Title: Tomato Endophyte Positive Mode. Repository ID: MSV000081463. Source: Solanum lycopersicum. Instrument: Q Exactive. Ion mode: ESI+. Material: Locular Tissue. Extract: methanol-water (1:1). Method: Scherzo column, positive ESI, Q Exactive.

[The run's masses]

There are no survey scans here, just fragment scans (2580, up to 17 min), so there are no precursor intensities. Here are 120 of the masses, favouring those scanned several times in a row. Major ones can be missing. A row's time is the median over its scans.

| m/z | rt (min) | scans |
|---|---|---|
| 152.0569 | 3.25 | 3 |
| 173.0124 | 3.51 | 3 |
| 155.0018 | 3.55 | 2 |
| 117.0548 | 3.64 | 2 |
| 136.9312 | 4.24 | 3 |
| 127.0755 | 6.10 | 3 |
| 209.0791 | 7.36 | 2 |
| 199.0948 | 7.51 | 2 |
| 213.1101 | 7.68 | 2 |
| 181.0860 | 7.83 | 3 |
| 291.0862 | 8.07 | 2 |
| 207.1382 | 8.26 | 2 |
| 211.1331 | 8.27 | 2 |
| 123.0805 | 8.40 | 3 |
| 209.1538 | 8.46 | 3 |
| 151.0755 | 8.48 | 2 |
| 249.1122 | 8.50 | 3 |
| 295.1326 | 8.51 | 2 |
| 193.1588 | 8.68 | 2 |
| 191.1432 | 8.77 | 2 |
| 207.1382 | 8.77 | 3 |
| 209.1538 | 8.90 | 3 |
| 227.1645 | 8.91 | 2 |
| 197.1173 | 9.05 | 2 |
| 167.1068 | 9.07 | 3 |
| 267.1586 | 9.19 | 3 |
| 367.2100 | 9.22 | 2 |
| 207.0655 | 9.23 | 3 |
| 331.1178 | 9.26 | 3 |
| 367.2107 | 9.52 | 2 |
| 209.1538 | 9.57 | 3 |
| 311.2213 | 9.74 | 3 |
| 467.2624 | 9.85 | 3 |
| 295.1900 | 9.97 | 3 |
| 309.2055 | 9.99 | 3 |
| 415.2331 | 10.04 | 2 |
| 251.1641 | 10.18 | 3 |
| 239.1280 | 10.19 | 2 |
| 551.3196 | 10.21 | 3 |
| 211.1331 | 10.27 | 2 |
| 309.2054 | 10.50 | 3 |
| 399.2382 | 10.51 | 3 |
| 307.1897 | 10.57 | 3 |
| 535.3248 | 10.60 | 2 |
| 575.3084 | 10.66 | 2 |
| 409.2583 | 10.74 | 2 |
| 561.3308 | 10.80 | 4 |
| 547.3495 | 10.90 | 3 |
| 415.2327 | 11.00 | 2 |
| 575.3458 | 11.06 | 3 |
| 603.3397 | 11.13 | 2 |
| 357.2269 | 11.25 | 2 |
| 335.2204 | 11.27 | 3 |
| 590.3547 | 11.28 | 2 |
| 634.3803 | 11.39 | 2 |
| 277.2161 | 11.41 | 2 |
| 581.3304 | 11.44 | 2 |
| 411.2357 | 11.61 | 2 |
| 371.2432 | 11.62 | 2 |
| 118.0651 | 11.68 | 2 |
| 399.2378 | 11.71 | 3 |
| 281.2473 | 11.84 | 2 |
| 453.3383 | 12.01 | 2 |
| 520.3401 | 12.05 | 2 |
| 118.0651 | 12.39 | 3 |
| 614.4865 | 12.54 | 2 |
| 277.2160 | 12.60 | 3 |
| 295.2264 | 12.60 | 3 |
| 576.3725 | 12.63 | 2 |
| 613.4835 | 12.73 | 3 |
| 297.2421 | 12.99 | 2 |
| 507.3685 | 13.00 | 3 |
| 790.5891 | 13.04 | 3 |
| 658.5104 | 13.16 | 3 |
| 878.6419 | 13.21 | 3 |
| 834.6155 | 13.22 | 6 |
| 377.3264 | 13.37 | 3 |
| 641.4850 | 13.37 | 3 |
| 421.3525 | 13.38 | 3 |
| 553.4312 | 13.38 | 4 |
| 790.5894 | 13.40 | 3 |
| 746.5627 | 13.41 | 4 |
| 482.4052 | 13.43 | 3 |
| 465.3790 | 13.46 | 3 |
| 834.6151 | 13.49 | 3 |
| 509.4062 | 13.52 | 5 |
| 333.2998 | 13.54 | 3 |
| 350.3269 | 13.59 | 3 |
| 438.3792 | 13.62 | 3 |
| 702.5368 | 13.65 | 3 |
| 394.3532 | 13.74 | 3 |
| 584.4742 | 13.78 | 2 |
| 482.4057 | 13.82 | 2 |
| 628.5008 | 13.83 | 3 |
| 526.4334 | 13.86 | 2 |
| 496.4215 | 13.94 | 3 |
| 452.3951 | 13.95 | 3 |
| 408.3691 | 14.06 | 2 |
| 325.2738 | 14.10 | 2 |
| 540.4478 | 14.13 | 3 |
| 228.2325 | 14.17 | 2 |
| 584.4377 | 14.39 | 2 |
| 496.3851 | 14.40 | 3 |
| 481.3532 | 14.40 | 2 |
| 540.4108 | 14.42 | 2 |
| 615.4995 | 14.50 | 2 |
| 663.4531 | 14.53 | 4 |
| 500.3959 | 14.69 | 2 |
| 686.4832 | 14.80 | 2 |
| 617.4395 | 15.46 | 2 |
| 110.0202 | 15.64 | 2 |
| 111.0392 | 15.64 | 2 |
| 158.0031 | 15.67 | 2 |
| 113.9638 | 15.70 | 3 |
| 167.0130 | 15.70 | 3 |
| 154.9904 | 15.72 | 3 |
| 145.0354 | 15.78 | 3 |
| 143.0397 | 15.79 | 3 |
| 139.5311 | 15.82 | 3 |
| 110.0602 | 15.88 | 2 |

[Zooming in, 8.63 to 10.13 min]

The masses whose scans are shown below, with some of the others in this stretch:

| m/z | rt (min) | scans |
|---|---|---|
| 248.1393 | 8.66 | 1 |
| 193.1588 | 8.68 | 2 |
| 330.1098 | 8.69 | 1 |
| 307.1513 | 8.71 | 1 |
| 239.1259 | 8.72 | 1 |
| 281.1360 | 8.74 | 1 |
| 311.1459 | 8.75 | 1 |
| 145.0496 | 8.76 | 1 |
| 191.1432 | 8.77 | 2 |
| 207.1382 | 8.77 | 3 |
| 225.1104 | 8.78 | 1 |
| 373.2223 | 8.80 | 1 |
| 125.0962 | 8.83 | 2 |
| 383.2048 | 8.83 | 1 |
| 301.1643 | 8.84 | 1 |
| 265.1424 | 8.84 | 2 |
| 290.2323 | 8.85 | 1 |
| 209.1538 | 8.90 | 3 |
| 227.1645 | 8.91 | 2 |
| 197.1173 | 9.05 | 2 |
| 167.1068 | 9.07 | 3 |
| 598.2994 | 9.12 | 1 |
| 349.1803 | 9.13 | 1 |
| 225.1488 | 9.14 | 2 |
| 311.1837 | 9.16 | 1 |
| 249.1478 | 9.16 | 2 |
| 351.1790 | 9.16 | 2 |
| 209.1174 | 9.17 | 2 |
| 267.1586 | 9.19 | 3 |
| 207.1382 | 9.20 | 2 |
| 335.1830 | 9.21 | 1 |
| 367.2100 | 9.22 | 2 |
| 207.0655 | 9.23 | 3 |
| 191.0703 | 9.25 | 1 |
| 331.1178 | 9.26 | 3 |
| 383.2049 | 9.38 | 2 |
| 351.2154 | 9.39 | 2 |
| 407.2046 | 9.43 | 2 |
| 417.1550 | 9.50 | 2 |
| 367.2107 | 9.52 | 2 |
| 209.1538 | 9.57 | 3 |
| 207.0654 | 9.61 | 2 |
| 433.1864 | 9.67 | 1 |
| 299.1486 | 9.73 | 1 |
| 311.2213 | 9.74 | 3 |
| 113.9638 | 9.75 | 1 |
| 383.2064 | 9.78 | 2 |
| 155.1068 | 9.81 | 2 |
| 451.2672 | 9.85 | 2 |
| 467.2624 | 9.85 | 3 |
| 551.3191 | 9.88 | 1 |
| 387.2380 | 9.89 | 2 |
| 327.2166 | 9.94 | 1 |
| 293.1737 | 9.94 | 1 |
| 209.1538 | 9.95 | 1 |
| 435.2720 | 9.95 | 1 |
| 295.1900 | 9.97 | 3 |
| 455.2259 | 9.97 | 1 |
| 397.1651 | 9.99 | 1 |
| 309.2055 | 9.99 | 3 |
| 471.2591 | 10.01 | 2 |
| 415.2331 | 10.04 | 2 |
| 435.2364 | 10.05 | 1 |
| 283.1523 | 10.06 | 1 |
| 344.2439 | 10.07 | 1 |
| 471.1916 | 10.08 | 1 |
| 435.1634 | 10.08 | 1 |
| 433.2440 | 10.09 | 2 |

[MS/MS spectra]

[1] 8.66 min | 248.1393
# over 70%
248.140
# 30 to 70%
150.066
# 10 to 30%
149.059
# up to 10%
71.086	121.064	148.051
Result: Tentatively 3,N4-4-Oxo-(2E)-nonenal-cytosine, CCCCCC(=O)Cc1cnc2cc[nH]c(=O)n12 (C13H17N3O2, [M+H]+). Estimated probability 0.51.
Structure candidates for C13H17N3O2 [M+H]+, most likely first:
  3,N4-4-Oxo-(2E)-nonenal-cytosine, CCCCCC(=O)Cc1cnc2cc[nH]c(=O)n12 (0.51)
  N-(2-oxo-1,3-dihydrobenzimidazol-5-yl)hexanamide, CCCCCC(=O)Nc1ccc2[nH]c(=O)[nH]c2c1 (0.05)
  none of these (0.44)

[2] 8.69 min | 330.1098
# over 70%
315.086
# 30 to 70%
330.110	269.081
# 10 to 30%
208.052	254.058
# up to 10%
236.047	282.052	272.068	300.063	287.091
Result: Formula candidates: C14H21NO6P+ 0.56. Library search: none.

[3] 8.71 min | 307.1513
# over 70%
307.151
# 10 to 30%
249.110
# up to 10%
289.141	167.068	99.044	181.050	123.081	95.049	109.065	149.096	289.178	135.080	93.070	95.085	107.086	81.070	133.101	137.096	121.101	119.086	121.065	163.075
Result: Losses from the precursor: H2O to 289.141. Ion C15H24NaO5+, likely [M+Na]+ of C15H24O5; structure open. Estimated probability 0.77.

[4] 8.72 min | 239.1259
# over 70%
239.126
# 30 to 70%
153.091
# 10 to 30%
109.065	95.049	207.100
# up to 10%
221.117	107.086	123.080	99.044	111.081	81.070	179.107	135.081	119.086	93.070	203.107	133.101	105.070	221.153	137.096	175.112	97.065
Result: Losses from the precursor: CH4O to 207.100. Tentative composition C11H20NaO4+. The call may need more than this one scan. Estimated probability 0.69.

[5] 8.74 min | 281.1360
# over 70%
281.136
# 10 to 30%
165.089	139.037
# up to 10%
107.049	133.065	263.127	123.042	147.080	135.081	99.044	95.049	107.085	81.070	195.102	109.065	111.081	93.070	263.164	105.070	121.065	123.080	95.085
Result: Tentative composition C13H22NaO5+. A better scan would help confirm this. Estimated probability 0.79.

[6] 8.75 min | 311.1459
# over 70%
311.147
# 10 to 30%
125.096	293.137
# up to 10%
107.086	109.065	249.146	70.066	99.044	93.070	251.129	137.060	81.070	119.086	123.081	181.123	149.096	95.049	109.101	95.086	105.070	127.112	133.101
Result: Losses from the precursor: H2O to 293.137. By mass alone: 125.096 C8H13O+, 109.065 C7H9O+, 107.086 C8H11+, 99.044 C5H7O2+, 70.066 C4H8N+. Possible markers: 70.066 (proline immonium). No confident formula. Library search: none.

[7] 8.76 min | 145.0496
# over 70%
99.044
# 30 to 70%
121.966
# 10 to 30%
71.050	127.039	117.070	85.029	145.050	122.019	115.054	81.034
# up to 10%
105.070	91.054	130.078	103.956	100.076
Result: Losses from the precursor: H2O to 127.039, CH2O2 to 99.044, C2H4O2 to 85.029, C2H2O3 to 71.050. The ion is C6H9O4+. A better scan would help confirm this. Estimated probability 0.98.

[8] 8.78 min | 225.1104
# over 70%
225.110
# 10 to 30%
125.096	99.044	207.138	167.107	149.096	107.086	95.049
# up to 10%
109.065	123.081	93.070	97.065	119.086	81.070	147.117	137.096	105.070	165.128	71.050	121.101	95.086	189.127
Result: Tentative composition C10H18NaO4+. The call may need more than this one scan. Estimated probability 0.64.

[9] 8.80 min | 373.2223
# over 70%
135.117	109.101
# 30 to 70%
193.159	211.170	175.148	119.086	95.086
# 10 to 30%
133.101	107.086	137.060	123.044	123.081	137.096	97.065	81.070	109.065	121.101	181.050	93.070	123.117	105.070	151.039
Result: Losses from the precursor: C6H10O5 to 211.170, C6H12O6 to 193.159. Ion C19H33O7+, likely [M+H]+ of C19H32O7; structure open. Estimated probability 0.93. Likely class: Fatty Acyls.
Structure candidates for C19H32O7 [M+H]+, most likely first:
  CC1=CC(=O)CC(C)(C)C1CCC(C)OC1OC(CO)C(O)C(O)C1O (0.12)
  none of these (0.88)

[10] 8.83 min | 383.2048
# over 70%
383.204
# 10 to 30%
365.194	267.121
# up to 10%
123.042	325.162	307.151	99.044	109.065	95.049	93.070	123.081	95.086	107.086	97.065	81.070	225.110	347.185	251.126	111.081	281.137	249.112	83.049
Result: Losses from the precursor: H2O to 365.194. By mass alone: 123.081 C8H11O+, 109.065 C7H9O+, 99.044 C5H7O2+, 95.049 C6H7O+, 93.070 C7H9+. Formula candidates: C18H32NaO7+ 0.24. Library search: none.

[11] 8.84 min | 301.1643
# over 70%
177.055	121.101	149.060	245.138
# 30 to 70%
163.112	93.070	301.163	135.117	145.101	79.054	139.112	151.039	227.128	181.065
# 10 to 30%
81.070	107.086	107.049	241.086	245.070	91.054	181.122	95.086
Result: Losses from the precursor: C6H10O5 to 139.112, C6H12O6 to 121.101. By mass alone: 163.112 C11H15O+, 135.117 C10H15+, 121.101 C9H13+, 93.070 C7H9+, 79.054 C6H7+. Formula candidates: C15H25O6+ 0.38. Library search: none.

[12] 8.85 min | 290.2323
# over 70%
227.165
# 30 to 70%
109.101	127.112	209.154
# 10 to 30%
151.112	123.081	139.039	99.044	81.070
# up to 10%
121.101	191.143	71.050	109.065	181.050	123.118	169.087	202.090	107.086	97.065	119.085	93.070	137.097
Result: Ion C15H32NO4+, likely [M+NH4]+ of C15H28O4; structure open. Estimated probability 0.83.

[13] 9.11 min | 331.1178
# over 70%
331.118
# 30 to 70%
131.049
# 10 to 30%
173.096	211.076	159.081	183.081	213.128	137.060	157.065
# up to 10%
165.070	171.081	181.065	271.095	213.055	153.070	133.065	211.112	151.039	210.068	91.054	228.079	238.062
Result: Ion C18H19O6+, likely [M+H]+ of C18H18O6; structure open. Estimated probability 0.82.

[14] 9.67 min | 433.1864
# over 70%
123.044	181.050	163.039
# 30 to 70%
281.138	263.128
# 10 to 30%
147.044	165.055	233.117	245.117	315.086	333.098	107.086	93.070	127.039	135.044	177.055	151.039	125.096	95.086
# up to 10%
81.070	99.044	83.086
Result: Tentative composition C23H29O8+. Estimated probability 0.82.

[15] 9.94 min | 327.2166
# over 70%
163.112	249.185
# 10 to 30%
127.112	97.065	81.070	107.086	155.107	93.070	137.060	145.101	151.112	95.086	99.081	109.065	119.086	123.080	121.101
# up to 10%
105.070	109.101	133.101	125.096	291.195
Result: Ion C18H31O5+, likely [M+H]+ of C18H30O5; structure open. Estimated probability 0.86.

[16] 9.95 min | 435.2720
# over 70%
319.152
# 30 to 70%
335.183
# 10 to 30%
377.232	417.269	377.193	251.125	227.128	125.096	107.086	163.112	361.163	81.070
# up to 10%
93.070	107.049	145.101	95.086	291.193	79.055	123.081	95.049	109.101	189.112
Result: By mass alone: 163.112 C11H15O+, 125.096 C8H13O+, 107.086 C8H11+, 93.070 C7H9+, 81.070 C6H9+. Formula candidates: C23H40NaO6+ 0.13. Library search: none.

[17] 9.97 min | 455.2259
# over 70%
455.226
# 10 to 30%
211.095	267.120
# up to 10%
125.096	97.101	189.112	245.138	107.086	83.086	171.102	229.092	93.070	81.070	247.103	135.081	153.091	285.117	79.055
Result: Tentative composition C21H36NaO9+.

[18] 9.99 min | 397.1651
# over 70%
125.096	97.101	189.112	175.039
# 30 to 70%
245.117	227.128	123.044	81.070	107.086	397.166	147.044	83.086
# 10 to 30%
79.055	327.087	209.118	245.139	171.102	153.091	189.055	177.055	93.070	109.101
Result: Tentative composition C23H25O6+. Estimated probability 0.56.

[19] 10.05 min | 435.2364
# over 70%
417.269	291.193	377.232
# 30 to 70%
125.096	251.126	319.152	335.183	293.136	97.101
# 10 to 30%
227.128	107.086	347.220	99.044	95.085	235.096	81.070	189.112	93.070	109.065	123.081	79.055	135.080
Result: Tentative composition C22H36NaO7+. Estimated probability 0.69.

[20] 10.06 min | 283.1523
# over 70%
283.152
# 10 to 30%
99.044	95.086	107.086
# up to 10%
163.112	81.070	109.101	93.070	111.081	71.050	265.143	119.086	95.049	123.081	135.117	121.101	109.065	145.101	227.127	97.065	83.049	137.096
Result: Losses from the precursor: H2O to 265.143. By mass alone: 163.112 C11H15O+, 107.086 C8H11+, 99.044 C5H7O2+, 95.086 C7H11+, 81.070 C6H9+. Formula candidates: C13H24NaO5+ 0.26. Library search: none.

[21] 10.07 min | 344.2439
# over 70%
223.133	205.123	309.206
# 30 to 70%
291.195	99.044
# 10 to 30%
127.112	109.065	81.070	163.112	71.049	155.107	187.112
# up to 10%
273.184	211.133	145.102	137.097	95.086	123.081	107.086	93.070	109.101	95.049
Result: Tentative composition C18H34NO5+. Estimated probability 0.56.

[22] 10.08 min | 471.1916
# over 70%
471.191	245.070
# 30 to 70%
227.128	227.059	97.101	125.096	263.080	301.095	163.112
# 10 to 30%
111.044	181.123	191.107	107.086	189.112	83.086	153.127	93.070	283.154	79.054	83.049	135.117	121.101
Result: By mass alone: 163.112 C11H15O+, 125.096 C8H13O+, 111.044 C6H7O2+, 107.086 C8H11+, 97.101 C7H13+. Formula candidates: C19H37O9P2+ 0.14. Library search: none.

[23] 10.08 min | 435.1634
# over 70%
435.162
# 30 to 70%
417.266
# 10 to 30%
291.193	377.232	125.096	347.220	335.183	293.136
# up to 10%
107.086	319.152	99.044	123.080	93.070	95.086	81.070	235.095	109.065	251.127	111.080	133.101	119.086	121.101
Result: Tentative composition C22H27O9+. This ion alone may not settle the call.

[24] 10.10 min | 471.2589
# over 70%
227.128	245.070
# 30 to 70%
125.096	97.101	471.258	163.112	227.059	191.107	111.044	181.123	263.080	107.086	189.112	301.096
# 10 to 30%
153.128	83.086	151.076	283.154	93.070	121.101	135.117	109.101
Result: Ion C24H39O9+, likely [M+H]+ of C24H38O9; structure open. Estimated probability 0.76.

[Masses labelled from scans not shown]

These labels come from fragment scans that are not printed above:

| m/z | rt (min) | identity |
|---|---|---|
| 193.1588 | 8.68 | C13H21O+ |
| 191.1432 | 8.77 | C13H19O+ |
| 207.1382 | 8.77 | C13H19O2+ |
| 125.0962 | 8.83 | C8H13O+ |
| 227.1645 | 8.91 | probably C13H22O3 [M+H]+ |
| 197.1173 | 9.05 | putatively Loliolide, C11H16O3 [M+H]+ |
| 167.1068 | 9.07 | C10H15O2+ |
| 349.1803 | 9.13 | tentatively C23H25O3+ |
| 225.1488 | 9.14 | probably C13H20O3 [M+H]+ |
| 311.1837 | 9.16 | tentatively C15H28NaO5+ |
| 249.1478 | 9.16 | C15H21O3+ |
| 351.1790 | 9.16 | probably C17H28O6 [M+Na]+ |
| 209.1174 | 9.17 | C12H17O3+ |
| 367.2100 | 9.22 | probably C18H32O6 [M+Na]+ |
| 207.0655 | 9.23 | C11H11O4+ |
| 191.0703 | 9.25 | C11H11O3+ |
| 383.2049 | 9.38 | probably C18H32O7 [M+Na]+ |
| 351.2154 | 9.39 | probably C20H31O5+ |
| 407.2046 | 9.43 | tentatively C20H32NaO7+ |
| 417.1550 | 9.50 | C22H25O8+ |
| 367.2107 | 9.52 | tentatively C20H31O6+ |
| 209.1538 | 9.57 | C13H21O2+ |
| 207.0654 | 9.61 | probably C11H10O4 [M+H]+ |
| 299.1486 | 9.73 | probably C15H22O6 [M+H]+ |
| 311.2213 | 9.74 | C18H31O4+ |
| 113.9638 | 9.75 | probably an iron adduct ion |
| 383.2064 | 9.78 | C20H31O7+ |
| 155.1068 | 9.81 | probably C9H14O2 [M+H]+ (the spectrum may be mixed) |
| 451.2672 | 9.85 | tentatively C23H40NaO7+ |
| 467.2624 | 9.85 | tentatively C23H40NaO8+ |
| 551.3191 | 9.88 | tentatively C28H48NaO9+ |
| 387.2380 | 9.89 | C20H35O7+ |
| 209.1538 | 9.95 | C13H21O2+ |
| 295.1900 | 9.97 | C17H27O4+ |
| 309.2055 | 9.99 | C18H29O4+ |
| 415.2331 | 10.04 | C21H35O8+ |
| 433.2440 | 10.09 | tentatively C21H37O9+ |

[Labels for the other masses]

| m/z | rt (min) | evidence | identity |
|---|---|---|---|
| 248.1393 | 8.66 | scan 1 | tentatively 3,N4-4-Oxo-(2E)-nonenal-cytosine, C13H17N3O2 [M+H]+ |
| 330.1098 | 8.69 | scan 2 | unassigned |
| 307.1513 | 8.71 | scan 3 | probably C15H24O5 [M+Na]+ |
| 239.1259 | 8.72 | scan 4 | tentatively C11H20NaO4+ |
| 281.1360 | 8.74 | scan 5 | tentatively C13H22NaO5+ |
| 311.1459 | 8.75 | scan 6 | unassigned |
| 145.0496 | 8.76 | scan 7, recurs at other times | probably C6H9O4+ (perhaps background, or a peak's tail) |
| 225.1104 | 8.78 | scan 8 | tentatively C10H18NaO4+ |
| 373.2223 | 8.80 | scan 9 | probably C19H32O7 [M+H]+ |
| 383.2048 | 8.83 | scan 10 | unassigned |
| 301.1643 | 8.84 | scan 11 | unassigned |
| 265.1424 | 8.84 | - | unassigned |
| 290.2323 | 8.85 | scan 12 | probably C15H28O4 [M+NH4]+ |
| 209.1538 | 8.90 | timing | probably [M+H-H2O]+ of the molecule that gives 227.1645 (C13H22O3) |
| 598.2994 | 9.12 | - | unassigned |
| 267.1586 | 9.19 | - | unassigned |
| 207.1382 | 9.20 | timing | probably [M+H-H2O]+ of the molecule that gives 225.1488 (C13H20O3) |
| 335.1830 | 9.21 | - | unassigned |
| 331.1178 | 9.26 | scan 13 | probably C18H18O6 [M+H]+ |
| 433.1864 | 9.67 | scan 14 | tentatively C23H29O8+ |
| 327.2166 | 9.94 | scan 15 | probably C18H30O5 [M+H]+ |
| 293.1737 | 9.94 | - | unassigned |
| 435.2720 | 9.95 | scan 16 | unassigned |
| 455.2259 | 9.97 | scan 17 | tentatively C21H36NaO9+ |
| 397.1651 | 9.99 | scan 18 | tentatively C23H25O6+ |
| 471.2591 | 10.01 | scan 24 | probably C24H38O9 [M+H]+ |
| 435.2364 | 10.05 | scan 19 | tentatively C22H36NaO7+ |
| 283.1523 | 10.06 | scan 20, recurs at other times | unassigned (perhaps background, or a peak's tail) |
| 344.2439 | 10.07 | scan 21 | tentatively C18H34NO5+ |
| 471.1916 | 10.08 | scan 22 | unassigned |
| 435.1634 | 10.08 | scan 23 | tentatively C22H27O9+ |

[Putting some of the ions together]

- At 8.91 min, 2 masses probably come from one molecule, C13H22O3: 227.1645 [M+H]+ and 209.1538 [M+H-H2O]+.
- At 9.14 min, 2 masses probably come from one molecule, C13H20O3: 225.1488 [M+H]+ and 207.1382 [M+H-H2O]+.